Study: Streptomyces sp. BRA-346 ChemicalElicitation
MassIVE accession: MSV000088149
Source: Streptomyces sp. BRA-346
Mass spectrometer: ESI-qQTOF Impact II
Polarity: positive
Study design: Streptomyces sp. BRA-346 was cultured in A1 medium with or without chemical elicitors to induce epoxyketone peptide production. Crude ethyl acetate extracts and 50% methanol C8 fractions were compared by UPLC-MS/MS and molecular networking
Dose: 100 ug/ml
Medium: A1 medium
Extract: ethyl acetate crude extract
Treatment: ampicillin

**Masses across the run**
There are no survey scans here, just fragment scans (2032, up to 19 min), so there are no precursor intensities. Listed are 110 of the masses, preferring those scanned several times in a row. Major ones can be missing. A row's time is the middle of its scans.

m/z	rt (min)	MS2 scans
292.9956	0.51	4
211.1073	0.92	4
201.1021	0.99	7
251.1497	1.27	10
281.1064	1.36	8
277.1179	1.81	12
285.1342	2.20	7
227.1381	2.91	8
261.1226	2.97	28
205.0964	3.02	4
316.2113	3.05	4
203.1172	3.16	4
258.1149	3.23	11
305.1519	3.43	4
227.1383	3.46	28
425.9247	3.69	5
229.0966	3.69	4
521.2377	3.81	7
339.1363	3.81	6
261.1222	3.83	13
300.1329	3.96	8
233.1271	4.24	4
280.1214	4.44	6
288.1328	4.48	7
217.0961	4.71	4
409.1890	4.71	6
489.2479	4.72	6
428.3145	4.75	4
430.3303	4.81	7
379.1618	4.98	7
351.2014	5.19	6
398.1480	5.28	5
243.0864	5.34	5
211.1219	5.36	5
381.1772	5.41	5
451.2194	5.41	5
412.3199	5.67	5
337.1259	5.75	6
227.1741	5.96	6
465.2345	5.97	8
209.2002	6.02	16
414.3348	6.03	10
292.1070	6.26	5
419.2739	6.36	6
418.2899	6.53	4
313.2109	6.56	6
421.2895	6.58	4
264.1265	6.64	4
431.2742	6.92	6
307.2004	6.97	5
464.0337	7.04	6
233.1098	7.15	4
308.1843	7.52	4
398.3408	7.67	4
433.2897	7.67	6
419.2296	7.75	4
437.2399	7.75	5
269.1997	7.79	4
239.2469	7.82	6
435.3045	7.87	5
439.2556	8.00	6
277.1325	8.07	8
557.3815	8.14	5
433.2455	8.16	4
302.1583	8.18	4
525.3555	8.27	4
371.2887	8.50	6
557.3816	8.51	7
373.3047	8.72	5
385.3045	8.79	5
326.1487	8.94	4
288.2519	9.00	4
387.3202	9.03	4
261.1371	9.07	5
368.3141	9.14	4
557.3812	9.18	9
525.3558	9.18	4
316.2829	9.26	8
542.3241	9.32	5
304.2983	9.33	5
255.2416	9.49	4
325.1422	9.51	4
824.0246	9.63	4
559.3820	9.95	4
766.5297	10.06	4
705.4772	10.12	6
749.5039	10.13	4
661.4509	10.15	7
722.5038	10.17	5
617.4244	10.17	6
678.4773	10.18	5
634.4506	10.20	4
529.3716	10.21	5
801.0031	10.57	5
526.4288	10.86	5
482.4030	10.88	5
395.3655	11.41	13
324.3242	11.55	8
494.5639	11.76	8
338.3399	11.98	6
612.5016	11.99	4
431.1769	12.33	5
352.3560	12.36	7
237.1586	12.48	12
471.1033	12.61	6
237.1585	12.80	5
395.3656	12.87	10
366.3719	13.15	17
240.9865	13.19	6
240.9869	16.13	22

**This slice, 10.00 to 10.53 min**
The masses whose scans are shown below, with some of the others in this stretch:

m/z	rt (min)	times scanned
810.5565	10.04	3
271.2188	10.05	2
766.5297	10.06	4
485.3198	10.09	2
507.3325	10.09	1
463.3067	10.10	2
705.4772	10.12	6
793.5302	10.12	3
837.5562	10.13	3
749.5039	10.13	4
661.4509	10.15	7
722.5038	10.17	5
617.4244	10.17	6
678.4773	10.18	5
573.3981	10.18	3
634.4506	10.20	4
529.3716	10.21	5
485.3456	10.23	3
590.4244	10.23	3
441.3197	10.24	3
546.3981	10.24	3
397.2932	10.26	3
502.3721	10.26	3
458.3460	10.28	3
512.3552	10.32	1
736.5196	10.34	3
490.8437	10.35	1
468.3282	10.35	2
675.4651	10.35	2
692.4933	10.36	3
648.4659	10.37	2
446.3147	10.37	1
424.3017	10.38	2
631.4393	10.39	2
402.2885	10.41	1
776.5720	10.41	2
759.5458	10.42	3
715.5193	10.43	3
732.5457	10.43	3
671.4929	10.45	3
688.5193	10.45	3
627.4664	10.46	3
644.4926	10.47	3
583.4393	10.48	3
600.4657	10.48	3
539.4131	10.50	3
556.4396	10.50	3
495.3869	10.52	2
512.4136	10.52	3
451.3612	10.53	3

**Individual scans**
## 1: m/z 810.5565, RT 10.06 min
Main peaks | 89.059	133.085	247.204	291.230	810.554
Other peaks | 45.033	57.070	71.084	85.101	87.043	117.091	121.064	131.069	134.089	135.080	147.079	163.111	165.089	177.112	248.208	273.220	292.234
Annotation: [M+NH4]+ of C41H76O14; a weak lead is CCCCCCCCCc1ccc(OCCOCCOCCOCCOCCOCCOCCOCCOCCOCCOCCOCCOCCO)cc1 or something close to it.
Candidates for C41H76O14 [M+NH4]+, with the chance of each:
  CCCCCCCCCc1ccc(OCCOCCOCCOCCOCCOCCOCCOCCOCCOCCOCCOCCOCCO)cc1, p=0.23
  CCCCCCC(C)(C)c1ccc(OCCOCCOCCOCCOCCOCCOCCOCCOCCOCCOCCOCCOCCO)cc1, p=0.05
  CCC(C)CCC(CC)c1ccc(OCCOCCOCCOCCOCCOCCOCCOCCOCCOCCOCCOCCOCCO)cc1, p=0.05
  CCCCCC(C)(CC)c1ccc(OCCOCCOCCOCCOCCOCCOCCOCCOCCOCCOCCOCCOCCO)cc1, p=0.03
  none of these, p=0.64
Peaks:
  45.033 C2H5O+
  71.084 C5H11+
  87.043 C4H7O2+
  89.059 C4H9O2+
  121.064 C8H9O+
  131.069 C6H11O3+
  133.085 C6H13O3+
  147.079 C10H11O+
  177.112 C8H17O4+
  247.204 C17H27O+
  291.230 C19H31O2+
  810.554 C41H80NO14+ (precursor)

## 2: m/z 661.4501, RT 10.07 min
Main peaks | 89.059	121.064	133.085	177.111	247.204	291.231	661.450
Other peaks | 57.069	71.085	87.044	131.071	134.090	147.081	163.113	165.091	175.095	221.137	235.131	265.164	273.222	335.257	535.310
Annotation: [M+H]+ of C35H64O11; a weak lead is CCCCCCCCCc1ccc(OCCOCCOCCOCCOCCOCCOCCOCCOCCOCCO)cc1 or something close to it.
Candidates for C35H64O11 [M+H]+, with the chance of each:
  CCCCCCCCCc1ccc(OCCOCCOCCOCCOCCOCCOCCOCCOCCOCCO)cc1, p=0.24
  CCCCCCCCCc1ccccc1OCCOCCOCCOCCOCCOCCOCCOCCOCCOCCO, p=0.06
  CCCCCCC(C)(C)c1ccc(OCCOCCOCCOCCOCCOCCOCCOCCOCCOCCO)cc1, p=0.04
  none of these, p=0.66
Peaks:
  57.069 C4H9+
  71.085 C5H11+
  87.044 C4H7O2+
  89.059 C4H9O2+
  121.064 C8H9O+
  133.085 C6H13O3+
  165.091 C10H13O2+
  175.095 C8H15O4+
  177.111 C8H17O4+
  221.137 C10H21O5+
  235.131 C14H19O3+
  247.204 C17H27O+
  265.164 C12H25O6+
  291.231 C19H31O2+
  335.257 C21H35O3+
  535.310 C26H47O11+
  661.450 C35H65O11+ (precursor)

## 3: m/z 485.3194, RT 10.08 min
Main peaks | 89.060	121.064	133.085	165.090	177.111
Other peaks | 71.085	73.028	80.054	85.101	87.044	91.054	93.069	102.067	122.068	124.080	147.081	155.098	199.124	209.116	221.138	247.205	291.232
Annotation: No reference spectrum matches. Formula candidates: C25H45N2O7+, score 0.40. Small ions: 133.085 C6H13O3+, 121.064 C8H9O+, 93.069 C7H9+, 91.054 C7H7+, 89.060 C4H9O2+, 87.044 C4H7O2+, 85.101 C6H13+, 73.028 C3H5O2+, 71.085 C5H11+. Commonly read as 133.085 (polyethylene glycol unit), 89.060 (polyethylene glycol unit), though other structures fit.

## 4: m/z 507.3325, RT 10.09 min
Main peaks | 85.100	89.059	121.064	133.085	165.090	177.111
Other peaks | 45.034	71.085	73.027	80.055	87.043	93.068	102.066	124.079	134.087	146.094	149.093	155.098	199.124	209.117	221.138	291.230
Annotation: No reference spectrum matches. No confident formula. Small ions: 89.059 C4H9O2+, 87.043 C4H7O2+, 85.100 C6H13+, 71.085 C5H11+, 45.034 C2H5O+. Commonly read as 89.059 (polyethylene glycol unit), though other structures fit.

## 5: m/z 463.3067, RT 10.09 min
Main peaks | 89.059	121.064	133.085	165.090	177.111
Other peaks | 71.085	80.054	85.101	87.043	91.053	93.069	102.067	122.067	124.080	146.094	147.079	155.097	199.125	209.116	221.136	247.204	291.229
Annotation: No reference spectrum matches. No confident formula. Small ions: 91.053 C7H7+, 89.059 C4H9O2+, 87.043 C4H7O2+, 85.101 C6H13+, 71.085 C5H11+. Commonly read as 89.059 (polyethylene glycol unit), though other structures fit.

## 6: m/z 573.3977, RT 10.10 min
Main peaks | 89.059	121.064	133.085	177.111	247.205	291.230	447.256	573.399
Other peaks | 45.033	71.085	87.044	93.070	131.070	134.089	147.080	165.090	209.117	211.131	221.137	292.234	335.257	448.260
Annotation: [M+H]+ of C31H56O9; a weak lead is CCCCCCC(C)(C)c1ccc(OCCOCCOCCOCCOCCOCCOCCOCCO)cc1 or something close to it.
Candidates for C31H56O9 [M+H]+, with the chance of each:
  CCCCCCC(C)(C)c1ccc(OCCOCCOCCOCCOCCOCCOCCOCCO)cc1, p=0.18
  CCCCCCCCCc1ccc(OCCOCCOCCOCCOCCOCCOCCOCCO)cc1, p=0.15
  none of these, p=0.67
Peaks:
  45.033 C2H5O+
  71.085 C5H11+
  87.044 C4H7O2+
  93.070 C7H9+
  121.064 C8H9O+
  131.070 C6H11O3+
  147.080 C10H11O+
  165.090 C10H13O2+
  209.117 C12H17O3+
  211.131 C12H19O3+
  247.205 C17H27O+
  291.230 C19H31O2+
  335.257 C21H35O3+
  447.256 C22H39O9+
  573.399 C31H57O9+ (precursor)

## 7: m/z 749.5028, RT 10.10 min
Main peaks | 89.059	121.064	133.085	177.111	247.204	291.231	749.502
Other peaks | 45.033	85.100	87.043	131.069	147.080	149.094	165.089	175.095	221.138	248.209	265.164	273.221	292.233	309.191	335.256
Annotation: [M+H]+ of C39H72O13; a weak lead is CCCCCCCCCc1ccc(OCCOCCOCCOCCOCCOCCOCCOCCOCCOCCOCCOCCO)cc1 or something close to it.
Candidates for C39H72O13 [M+H]+, with the chance of each:
  CCCCCCCCCc1ccc(OCCOCCOCCOCCOCCOCCOCCOCCOCCOCCOCCOCCO)cc1, p=0.38
  none of these, p=0.62
Peaks:
  45.033 C2H5O+
  85.100 C6H13+
  87.043 C4H7O2+
  89.059 C4H9O2+
  121.064 C8H9O+
  131.069 C6H11O3+
  133.085 C6H13O3+
  147.080 C10H11O+
  165.089 C10H13O2+
  175.095 C8H15O4+
  177.111 C8H17O4+
  221.138 C10H21O5+
  247.204 C17H27O+
  265.164 C12H25O6+
  273.221 C19H29O+
  291.231 C19H31O2+
  335.256 C21H35O3+
  749.502 C39H73O13+ (precursor)

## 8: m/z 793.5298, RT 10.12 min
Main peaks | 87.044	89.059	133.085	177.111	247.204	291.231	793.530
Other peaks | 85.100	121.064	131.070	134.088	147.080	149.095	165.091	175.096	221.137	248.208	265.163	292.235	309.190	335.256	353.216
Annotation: [M+H]+ of C41H76O14; a weak lead is CCCCCCCCCc1ccc(OCCOCCOCCOCCOCCOCCOCCOCCOCCOCCOCCOCCOCCO)cc1 or something close to it. Class: Phenol ethers.
Candidates for C41H76O14 [M+H]+, with the chance of each:
  CCCCCCCCCc1ccc(OCCOCCOCCOCCOCCOCCOCCOCCOCCOCCOCCOCCOCCO)cc1, p=0.31
  CCC(C)CCC(CC)c1ccc(OCCOCCOCCOCCOCCOCCOCCOCCOCCOCCOCCOCCOCCO)cc1, p=0.05
  CCCCCCC(C)(C)c1ccc(OCCOCCOCCOCCOCCOCCOCCOCCOCCOCCOCCOCCOCCO)cc1, p=0.03
  none of these, p=0.61
Peaks:
  85.100 C6H13+
  87.044 C4H7O2+
  89.059 C4H9O2+
  121.064 C8H9O+
  131.070 C6H11O3+
  133.085 C6H13O3+
  147.080 C10H11O+
  149.095 C10H13O+
  165.091 C10H13O2+
  175.096 C8H15O4+
  177.111 C8H17O4+
  221.137 C10H21O5+
  247.204 C17H27O+
  265.163 C12H25O6+
  291.231 C19H31O2+
  309.190 C14H29O7+
  335.256 C21H35O3+
  353.216 C16H33O8+
  793.530 C41H77O14+ (precursor)

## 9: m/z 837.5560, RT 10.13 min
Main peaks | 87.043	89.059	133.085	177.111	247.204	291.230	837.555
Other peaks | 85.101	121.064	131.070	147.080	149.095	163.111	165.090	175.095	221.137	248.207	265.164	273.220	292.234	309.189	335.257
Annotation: [M+H]+ of C43H80O15; a weak lead is CCCCCCCCCc1ccc(OCCOCCOCCOCCOCCOCCOCCOCCOCCOCCOCCOCCOCCOCCO)cc1 or something close to it.
Candidates for C43H80O15 [M+H]+, with the chance of each:
  CCCCCCCCCc1ccc(OCCOCCOCCOCCOCCOCCOCCOCCOCCOCCOCCOCCOCCOCCO)cc1, p=0.42
  CCC(C)CCC(CC)c1ccc(OCCOCCOCCOCCOCCOCCOCCOCCOCCOCCOCCOCCOCCOCCO)cc1, p=0.03
  none of these, p=0.55
Peaks:
  85.101 C6H13+
  87.043 C4H7O2+
  89.059 C4H9O2+
  121.064 C8H9O+
  131.070 C6H11O3+
  133.085 C6H13O3+
  147.080 C10H11O+
  149.095 C10H13O+
  163.111 C11H15O+
  165.090 C10H13O2+
  175.095 C8H15O4+
  177.111 C8H17O4+
  221.137 C10H21O5+
  247.204 C17H27O+
  265.164 C12H25O6+
  273.220 C19H29O+
  291.230 C19H31O2+
  309.189 C14H29O7+
  335.257 C21H35O3+
  837.555 C43H81O15+ (precursor)

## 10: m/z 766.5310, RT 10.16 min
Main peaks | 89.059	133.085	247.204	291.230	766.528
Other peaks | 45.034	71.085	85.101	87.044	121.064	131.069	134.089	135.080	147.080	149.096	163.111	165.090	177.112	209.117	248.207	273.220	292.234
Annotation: Appears at about the same time as scan 7, and together they fit one molecule, C39H72O13, as [M+H]+ there and [M+NH4]+ here. [M+NH4]+ of C39H72O13; a weak lead is CCCCCCCCCc1ccc(OCCOCCOCCOCCOCCOCCOCCOCCOCCOCCOCCOCCO)cc1 or something close to it.
Candidates for C39H72O13 [M+NH4]+, with the chance of each:
  CCCCCCCCCc1ccc(OCCOCCOCCOCCOCCOCCOCCOCCOCCOCCOCCOCCO)cc1, p=0.33
  CCCCCCC(C)(C)c1ccc(OCCOCCOCCOCCOCCOCCOCCOCCOCCOCCOCCOCCO)cc1, p=0.04
  none of these, p=0.63
Peaks:
  45.034 C2H5O+
  71.085 C5H11+
  85.101 C6H13+
  87.044 C4H7O2+
  89.059 C4H9O2+
  121.064 C8H9O+
  133.085 C6H13O3+
  147.080 C10H11O+
  149.096 C10H13O+
  163.111 C11H15O+
  165.090 C10H13O2+
  177.112 C8H17O4+
  247.204 C17H27O+
  291.230 C19H31O2+
  766.528 C39H76NO13+ (precursor)

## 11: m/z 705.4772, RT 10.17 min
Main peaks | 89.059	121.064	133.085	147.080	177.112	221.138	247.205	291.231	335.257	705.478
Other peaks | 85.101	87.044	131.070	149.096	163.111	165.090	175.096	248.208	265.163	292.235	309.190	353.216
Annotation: Best ion formula, uncertain: C37H69O12+.
Candidates for C37H68O12 [M+H]+, with the chance of each:
  CCCCCCCCCc1ccc(OCCOCCOCCOCCOCCOCCOCCOCCOCCOCCOCCO)cc1, p=0.34
  CCCCCCC(C)(C)c1ccc(OCCOCCOCCOCCOCCOCCOCCOCCOCCOCCOCCO)cc1, p=0.10
  none of these, p=0.56
Peaks:
  85.101 C6H13+
  87.044 C4H7O2+
  89.059 C4H9O2+
  121.064 C8H9O+
  131.070 C6H11O3+
  133.085 C6H13O3+
  147.080 C10H11O+
  149.096 C10H13O+
  163.111 C11H15O+
  165.090 C10H13O2+
  175.096 C8H15O4+
  177.112 C8H17O4+
  221.138 C10H21O5+
  247.205 C17H27O+
  265.163 C12H25O6+
  291.231 C19H31O2+
  309.190 C14H29O7+
  335.257 C21H35O3+
  353.216 C16H33O8+
  705.478 C37H69O12+ (precursor)

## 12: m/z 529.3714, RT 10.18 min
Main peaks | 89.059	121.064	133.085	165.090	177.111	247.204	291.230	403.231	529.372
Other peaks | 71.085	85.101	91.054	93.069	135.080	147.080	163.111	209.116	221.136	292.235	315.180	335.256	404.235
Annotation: Likely formula C29H52O8 ([M+H]+, ion C29H53O8+).
Candidates for C29H52O8 [M+H]+, with the chance of each:
  CCCCCCCCCc1ccc(OCCOCCOCCOCCOCCOCCOCCO)cc1, p=0.22
  CCCCCCC(C)(C)c1ccc(OCCOCCOCCOCCOCCOCCOCCO)cc1, p=0.15
  none of these, p=0.63
Peaks:
  71.085 C5H11+
  85.101 C6H13+
  91.054 C7H7+
  93.069 C7H9+
  121.064 C8H9O+
  135.080 C9H11O+
  147.080 C10H11O+
  163.111 C11H15O+
  165.090 C10H13O2+
  209.116 C12H17O3+
  247.204 C17H27O+
  291.230 C19H31O2+
  315.180 C16H27O6+
  335.256 C21H35O3+
  403.231 C20H35O8+
  529.372 C29H53O8+ (precursor)

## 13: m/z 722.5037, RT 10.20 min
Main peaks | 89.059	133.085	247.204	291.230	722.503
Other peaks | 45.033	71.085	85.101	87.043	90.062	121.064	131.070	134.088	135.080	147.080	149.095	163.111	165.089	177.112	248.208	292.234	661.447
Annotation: [M+NH4]+ of C37H68O12; a weak lead is CCCCCCCCCc1ccc(OCCOCCOCCOCCOCCOCCOCCOCCOCCOCCOCCO)cc1 or something close to it. Class: Phenol ethers.
Candidates for C37H68O12 [M+NH4]+, with the chance of each:
  CCCCCCCCCc1ccc(OCCOCCOCCOCCOCCOCCOCCOCCOCCOCCOCCO)cc1, p=0.37
  CCCCCCC(C)(C)c1ccc(OCCOCCOCCOCCOCCOCCOCCOCCOCCOCCOCCO)cc1, p=0.11
  CCC(C)CCC(CC)c1ccc(OCCOCCOCCOCCOCCOCCOCCOCCOCCOCCOCCO)cc1, p=0.06
  none of these, p=0.46
Peaks:
  45.033 C2H5O+
  71.085 C5H11+
  85.101 C6H13+
  87.043 C4H7O2+
  89.059 C4H9O2+
  121.064 C8H9O+
  133.085 C6H13O3+
  147.080 C10H11O+
  149.095 C10H13O+
  163.111 C11H15O+
  165.089 C10H13O2+
  177.112 C8H17O4+
  247.204 C17H27O+
  291.230 C19H31O2+
  661.447 C35H65O11+ (loss of C2H7NO)
  722.503 C37H72NO12+ (precursor)

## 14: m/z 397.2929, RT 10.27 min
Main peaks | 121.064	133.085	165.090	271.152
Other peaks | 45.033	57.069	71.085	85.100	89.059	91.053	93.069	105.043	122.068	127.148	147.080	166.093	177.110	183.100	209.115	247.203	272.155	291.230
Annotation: [M+H]+ of C23H40O5; a weak lead is CCCCCCC(C)(C)c1ccc(OCCOCCOCCOCCO)cc1 or something close to it.
Candidates for C23H40O5 [M+H]+, with the chance of each:
  CCCCCCC(C)(C)c1ccc(OCCOCCOCCOCCO)cc1, p=0.38
  CCCC(C)(CC(C)C)c1ccc(OCCOCCOCCOCCO)cc1, p=0.05
  CCC(C)CCC(CC)c1ccc(OCCOCCOCCOCCO)cc1, p=0.04
  none of these, p=0.53
Peaks:
  85.100 C6H13+
  91.053 C7H7+
  93.069 C7H9+
  121.064 C8H9O+
  165.090 C10H13O2+
  183.100 C10H15O3+
  209.115 C12H17O3+
  247.203 C17H27O+
  271.152 C14H23O5+
  291.230 C19H31O2+

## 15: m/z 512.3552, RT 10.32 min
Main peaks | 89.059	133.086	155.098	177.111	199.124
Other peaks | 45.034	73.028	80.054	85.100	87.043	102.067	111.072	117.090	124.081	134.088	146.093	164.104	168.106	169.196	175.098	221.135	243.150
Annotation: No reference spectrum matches. No confident formula. Small ions: 133.086 C6H13O3+, 89.059 C4H9O2+, 87.043 C4H7O2+, 85.100 C6H13+, 45.034 C2H5O+. Commonly read as 133.086 (polyethylene glycol unit), 89.059 (polyethylene glycol unit), though other structures fit.

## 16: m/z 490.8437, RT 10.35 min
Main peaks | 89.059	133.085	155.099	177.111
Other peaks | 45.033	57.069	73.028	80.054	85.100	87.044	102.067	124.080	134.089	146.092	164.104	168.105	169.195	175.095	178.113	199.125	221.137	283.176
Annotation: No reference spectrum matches. No confident formula. Small ions: 169.195 C12H25+, 133.085 C6H13O3+, 89.059 C4H9O2+, 87.044 C4H7O2+, 73.028 C3H5O2+, 45.033 C2H5O+. Commonly read as 133.085 (polyethylene glycol unit), 89.059 (polyethylene glycol unit), though other structures fit.

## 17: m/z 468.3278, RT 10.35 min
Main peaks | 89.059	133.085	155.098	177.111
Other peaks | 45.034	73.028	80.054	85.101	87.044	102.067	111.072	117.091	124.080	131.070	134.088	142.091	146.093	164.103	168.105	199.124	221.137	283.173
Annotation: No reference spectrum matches. Formula candidates: C26H46NO6+, score 0.08. Small ions: 89.059 C4H9O2+, 87.044 C4H7O2+, 85.101 C6H13+, 73.028 C3H5O2+. Commonly read as 89.059 (polyethylene glycol unit), though other structures fit.

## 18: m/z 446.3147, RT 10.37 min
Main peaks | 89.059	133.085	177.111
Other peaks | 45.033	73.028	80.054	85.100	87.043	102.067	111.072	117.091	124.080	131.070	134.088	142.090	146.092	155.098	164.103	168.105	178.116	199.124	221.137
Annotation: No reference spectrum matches. No confident formula. Small ions: 89.059 C4H9O2+, 87.043 C4H7O2+, 45.033 C2H5O+. Commonly read as 89.059 (polyethylene glycol unit), though other structures fit.

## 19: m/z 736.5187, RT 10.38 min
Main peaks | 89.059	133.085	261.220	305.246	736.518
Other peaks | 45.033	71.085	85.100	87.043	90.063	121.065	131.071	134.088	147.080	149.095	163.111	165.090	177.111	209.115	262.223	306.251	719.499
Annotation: Likely formula C38H70O12 ([M+NH4]+, ion C38H74NO12+).
Candidates for C38H70O12 [M+NH4]+, with the chance of each:
  CCCCCCCCCCc1ccc(OCCOCCOCCOCCOCCOCCOCCOCCOCCOCCOCCO)cc1 (in silico), p=0.12
  none of these, p=0.88
Peaks:
  71.085 C5H11+
  85.100 C6H13+
  87.043 C4H7O2+
  89.059 C4H9O2+
  121.065 C8H9O+
  133.085 C6H13O3+
  147.080 C10H11O+
  163.111 C11H15O+
  165.090 C10H13O2+
  177.111 C8H17O4+
  261.220 C18H29O+
  305.246 C20H33O2+
  736.518 C38H74NO12+ (precursor)

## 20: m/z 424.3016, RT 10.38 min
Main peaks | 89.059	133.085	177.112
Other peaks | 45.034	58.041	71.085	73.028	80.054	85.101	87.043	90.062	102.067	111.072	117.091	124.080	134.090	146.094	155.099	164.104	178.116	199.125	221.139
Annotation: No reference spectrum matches. Formula candidates: C24H42NO5+, score 0.33. Small ions: 133.085 C6H13O3+, 89.059 C4H9O2+, 87.043 C4H7O2+. Commonly read as 133.085 (polyethylene glycol unit), 89.059 (polyethylene glycol unit), though other structures fit.

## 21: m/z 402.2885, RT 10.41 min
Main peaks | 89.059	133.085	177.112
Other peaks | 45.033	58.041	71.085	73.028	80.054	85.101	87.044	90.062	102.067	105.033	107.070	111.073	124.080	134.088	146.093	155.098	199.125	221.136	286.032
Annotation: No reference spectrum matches. No confident formula. Small ions: 133.085 C6H13O3+, 89.059 C4H9O2+, 85.101 C6H13+, 73.028 C3H5O2+, 45.033 C2H5O+. Commonly read as 133.085 (polyethylene glycol unit), 89.059 (polyethylene glycol unit), though other structures fit.

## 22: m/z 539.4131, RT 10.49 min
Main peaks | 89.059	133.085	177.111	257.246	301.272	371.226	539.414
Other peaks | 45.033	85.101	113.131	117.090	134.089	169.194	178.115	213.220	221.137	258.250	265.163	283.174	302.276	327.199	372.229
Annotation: [M+H]+ of C28H58O9; a weak lead is Octaethylene glycol monododecyl ether, CCCCCCCCCCCCOCCOCCOCCOCCOCCOCCOCCOCCO or something close to it. Class: Organooxygen compounds.
Peaks:
  45.033 C2H5O+
  85.101 C6H13+
  89.059 C4H9O2+
  113.131 C8H17+
  117.090 C6H13O2+
  133.085 C6H13O3+
  169.194 C12H25+
  177.111 C8H17O4+
  213.220 C14H29O+
  221.137 C10H21O5+
  257.246 C16H33O2+
  265.163 C12H25O6+
  283.174 C12H27O7+
  301.272 C18H37O3+
  327.199 C14H31O8+
  371.226 C16H35O9+
  539.414 C28H59O9+ (precursor)

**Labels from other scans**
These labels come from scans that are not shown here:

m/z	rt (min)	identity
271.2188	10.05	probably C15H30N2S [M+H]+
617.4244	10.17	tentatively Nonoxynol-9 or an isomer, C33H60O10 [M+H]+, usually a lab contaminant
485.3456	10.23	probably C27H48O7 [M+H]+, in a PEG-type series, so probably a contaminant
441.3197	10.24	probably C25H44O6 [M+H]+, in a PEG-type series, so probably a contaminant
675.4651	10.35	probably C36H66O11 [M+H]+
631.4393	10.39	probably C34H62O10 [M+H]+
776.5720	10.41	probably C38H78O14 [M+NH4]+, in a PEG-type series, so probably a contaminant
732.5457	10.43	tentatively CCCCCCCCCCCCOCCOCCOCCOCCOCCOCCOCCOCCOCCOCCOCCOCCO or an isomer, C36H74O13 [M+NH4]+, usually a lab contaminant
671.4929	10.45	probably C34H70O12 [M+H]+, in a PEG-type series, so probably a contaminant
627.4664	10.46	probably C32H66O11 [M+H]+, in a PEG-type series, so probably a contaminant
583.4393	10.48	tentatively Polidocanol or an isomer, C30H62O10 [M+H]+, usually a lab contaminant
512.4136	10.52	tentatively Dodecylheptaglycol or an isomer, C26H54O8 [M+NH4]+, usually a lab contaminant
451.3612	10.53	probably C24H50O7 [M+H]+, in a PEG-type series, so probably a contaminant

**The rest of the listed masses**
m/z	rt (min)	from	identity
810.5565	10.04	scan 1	tentatively CCCCCCCCCc1ccc(OCCOCCOCCOCCOCCOCCOCCOCCOCCOCCOCCOCCOCCO)cc1 or an isomer, C41H76O14 [M+NH4]+, usually a lab contaminant
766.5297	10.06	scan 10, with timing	probably [M+NH4]+ of the molecule that gives 749.5039 (C39H72O13), usually a lab contaminant
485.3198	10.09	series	likely a PEG-type polymer or detergent, one of a series with steps of C2H4O
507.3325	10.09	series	likely a PEG-type polymer or detergent, one of a series with steps of C2H4O
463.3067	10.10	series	likely a PEG-type polymer or detergent, one of a series with steps of C2H4O
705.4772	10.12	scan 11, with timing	probably [M+H]+ of the molecule that gives 722.5038 (C37H68O12), usually a lab contaminant
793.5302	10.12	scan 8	tentatively CCCCCCCCCc1ccc(OCCOCCOCCOCCOCCOCCOCCOCCOCCOCCOCCOCCOCCO)cc1 or an isomer, C41H76O14 [M+H]+, usually a lab contaminant
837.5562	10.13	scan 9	tentatively CCCCCCCCCc1ccc(OCCOCCOCCOCCOCCOCCOCCOCCOCCOCCOCCOCCOCCOCCO)cc1 or an isomer, C43H80O15 [M+H]+, usually a lab contaminant
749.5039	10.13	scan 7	tentatively CCCCCCCCCc1ccc(OCCOCCOCCOCCOCCOCCOCCOCCOCCOCCOCCOCCO)cc1 or an isomer, C39H72O13 [M+H]+, usually a lab contaminant
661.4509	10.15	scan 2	tentatively CCCCCCCCCc1ccc(OCCOCCOCCOCCOCCOCCOCCOCCOCCOCCO)cc1 or an isomer, C35H64O11 [M+H]+, usually a lab contaminant
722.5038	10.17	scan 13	tentatively CCCCCCCCCc1ccc(OCCOCCOCCOCCOCCOCCOCCOCCOCCOCCOCCO)cc1 or an isomer, C37H68O12 [M+NH4]+, usually a lab contaminant
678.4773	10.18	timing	probably [M+NH4]+ of the molecule that gives 661.4509 (C35H64O11), usually a lab contaminant
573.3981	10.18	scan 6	tentatively CCCCCCC(C)(C)c1ccc(OCCOCCOCCOCCOCCOCCOCCOCCO)cc1 or an isomer, C31H56O9 [M+H]+, usually a lab contaminant
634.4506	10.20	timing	probably [M+NH4]+ of the molecule that gives 617.4244 (tentatively Nonoxynol-9 or an isomer), usually a lab contaminant
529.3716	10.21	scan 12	probably C29H52O8 [M+H]+, in a PEG-type series, so probably a contaminant
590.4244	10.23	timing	probably [M+NH4]+ of the molecule that gives 573.3981 (C31H56O9), usually a lab contaminant
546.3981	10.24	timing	probably [M+NH4]+ of the molecule that gives 529.3716 (C29H52O8), in a PEG-type series, so probably a contaminant
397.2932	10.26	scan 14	tentatively CCCCCCC(C)(C)c1ccc(OCCOCCOCCOCCO)cc1 or an isomer, C23H40O5 [M+H]+, usually a lab contaminant
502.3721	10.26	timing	probably [M+NH4]+ of the molecule that gives 485.3456 (C27H48O7), in a PEG-type series, so probably a contaminant
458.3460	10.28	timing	probably [M+NH4]+ of the molecule that gives 441.3197 (C25H44O6), in a PEG-type series, so probably a contaminant
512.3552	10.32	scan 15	unlabelled
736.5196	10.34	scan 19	probably C38H70O12 [M+NH4]+
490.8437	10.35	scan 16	unlabelled
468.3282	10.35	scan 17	unlabelled
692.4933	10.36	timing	probably [M+NH4]+ of the molecule that gives 675.4651 (C36H66O11)
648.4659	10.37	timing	probably [M+NH4]+ of the molecule that gives 631.4393 (C34H62O10)
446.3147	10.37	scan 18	unlabelled
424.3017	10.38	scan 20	unlabelled
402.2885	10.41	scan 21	unlabelled
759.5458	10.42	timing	probably [M+H]+ of the molecule that gives 776.5720 (C38H78O14), in a PEG-type series, so probably a contaminant
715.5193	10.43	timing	probably [M+H]+ of the molecule that gives 732.5457 (C36H74O13), usually a lab contaminant
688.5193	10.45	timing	probably [M+NH4]+ of the molecule that gives 671.4929 (C34H70O12), in a PEG-type series, so probably a contaminant
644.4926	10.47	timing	probably [M+NH4]+ of the molecule that gives 627.4664 (C32H66O11), in a PEG-type series, so probably a contaminant
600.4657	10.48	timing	probably [M+NH4]+ of the molecule that gives 583.4393 (tentatively Polidocanol or an isomer), usually a lab contaminant
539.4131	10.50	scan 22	tentatively Octaethylene glycol monododecyl ether or an isomer, C28H58O9 [M+H]+, usually a lab contaminant
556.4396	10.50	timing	probably [M+NH4]+ of the molecule that gives 539.4131 (tentatively Octaethylene glycol monododecyl ether or an isomer), usually a lab contaminant
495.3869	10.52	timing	probably [M+H]+ of the molecule that gives 512.4136 (tentatively Dodecylheptaglycol or an isomer), usually a lab contaminant

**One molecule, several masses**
- At 10.13 min, 2 masses probably come from one molecule, tentatively CCCCCCCCCc1ccc(OCCOCCOCCOCCOCCOCCOCCOCCOCCOCCOCCOCCO)cc1 or an isomer (C39H72O13), usually a lab contaminant: 749.5039 [M+H]+ and 766.5297 [M+NH4]+.
- At 10.15 min, 2 masses probably come from one molecule, tentatively CCCCCCCCCc1ccc(OCCOCCOCCOCCOCCOCCOCCOCCOCCOCCO)cc1 or an isomer (C35H64O11), usually a lab contaminant: 661.4509 [M+H]+ and 678.4773 [M+NH4]+.
- At 10.17 min, 2 masses probably come from one molecule, tentatively CCCCCCCCCc1ccc(OCCOCCOCCOCCOCCOCCOCCOCCOCCOCCOCCO)cc1 or an isomer (C37H68O12), usually a lab contaminant: 722.5038 [M+NH4]+ and 705.4772 [M+H]+.
- At 10.17 min, 2 masses probably come from one molecule, tentatively Nonoxynol-9 or an isomer (C33H60O10), usually a lab contaminant: 617.4244 [M+H]+ and 634.4506 [M+NH4]+.
- At 10.18 min, 2 masses probably come from one molecule, tentatively CCCCCCC(C)(C)c1ccc(OCCOCCOCCOCCOCCOCCOCCOCCO)cc1 or an isomer (C31H56O9), usually a lab contaminant: 573.3981 [M+H]+ and 590.4244 [M+NH4]+.
- At 10.21 min, 2 masses probably come from one molecule, C29H52O8, in a PEG-type series, so probably a contaminant: 529.3716 [M+H]+ and 546.3981 [M+NH4]+.
- At 10.23 min, 2 masses probably come from one molecule, C27H48O7, in a PEG-type series, so probably a contaminant: 485.3456 [M+H]+ and 502.3721 [M+NH4]+.
- At 10.24 min, 2 masses probably come from one molecule, C25H44O6, in a PEG-type series, so probably a contaminant: 441.3197 [M+H]+ and 458.3460 [M+NH4]+.
- At 10.35 min, 2 masses probably come from one molecule, C36H66O11: 675.4651 [M+H]+ and 692.4933 [M+NH4]+.
- At 10.39 min, 2 masses probably come from one molecule, C34H62O10: 631.4393 [M+H]+ and 648.4659 [M+NH4]+.
- At 10.41 min, 2 masses probably come from one molecule, C38H78O14, in a PEG-type series, so probably a contaminant: 776.5720 [M+NH4]+ and 759.5458 [M+H]+.
- At 10.43 min, 2 masses probably come from one molecule, tentatively CCCCCCCCCCCCOCCOCCOCCOCCOCCOCCOCCOCCOCCOCCOCCOCCO or an isomer (C36H74O13), usually a lab contaminant: 732.5457 [M+NH4]+ and 715.5193 [M+H]+.
- At 10.45 min, 2 masses probably come from one molecule, C34H70O12, in a PEG-type series, so probably a contaminant: 671.4929 [M+H]+ and 688.5193 [M+NH4]+.
- At 10.46 min, 2 masses probably come from one molecule, C32H66O11, in a PEG-type series, so probably a contaminant: 627.4664 [M+H]+ and 644.4926 [M+NH4]+.
- At 10.48 min, 2 masses probably come from one molecule, tentatively Polidocanol or an isomer (C30H62O10), usually a lab contaminant: 583.4393 [M+H]+ and 600.4657 [M+NH4]+.
- At 10.50 min, 2 masses probably come from one molecule, tentatively Octaethylene glycol monododecyl ether or an isomer (C28H58O9), usually a lab contaminant: 539.4131 [M+H]+ and 556.4396 [M+NH4]+.
- At 10.52 min, 2 masses probably come from one molecule, tentatively Dodecylheptaglycol or an isomer (C26H54O8), usually a lab contaminant: 512.4136 [M+NH4]+ and 495.3869 [M+H]+.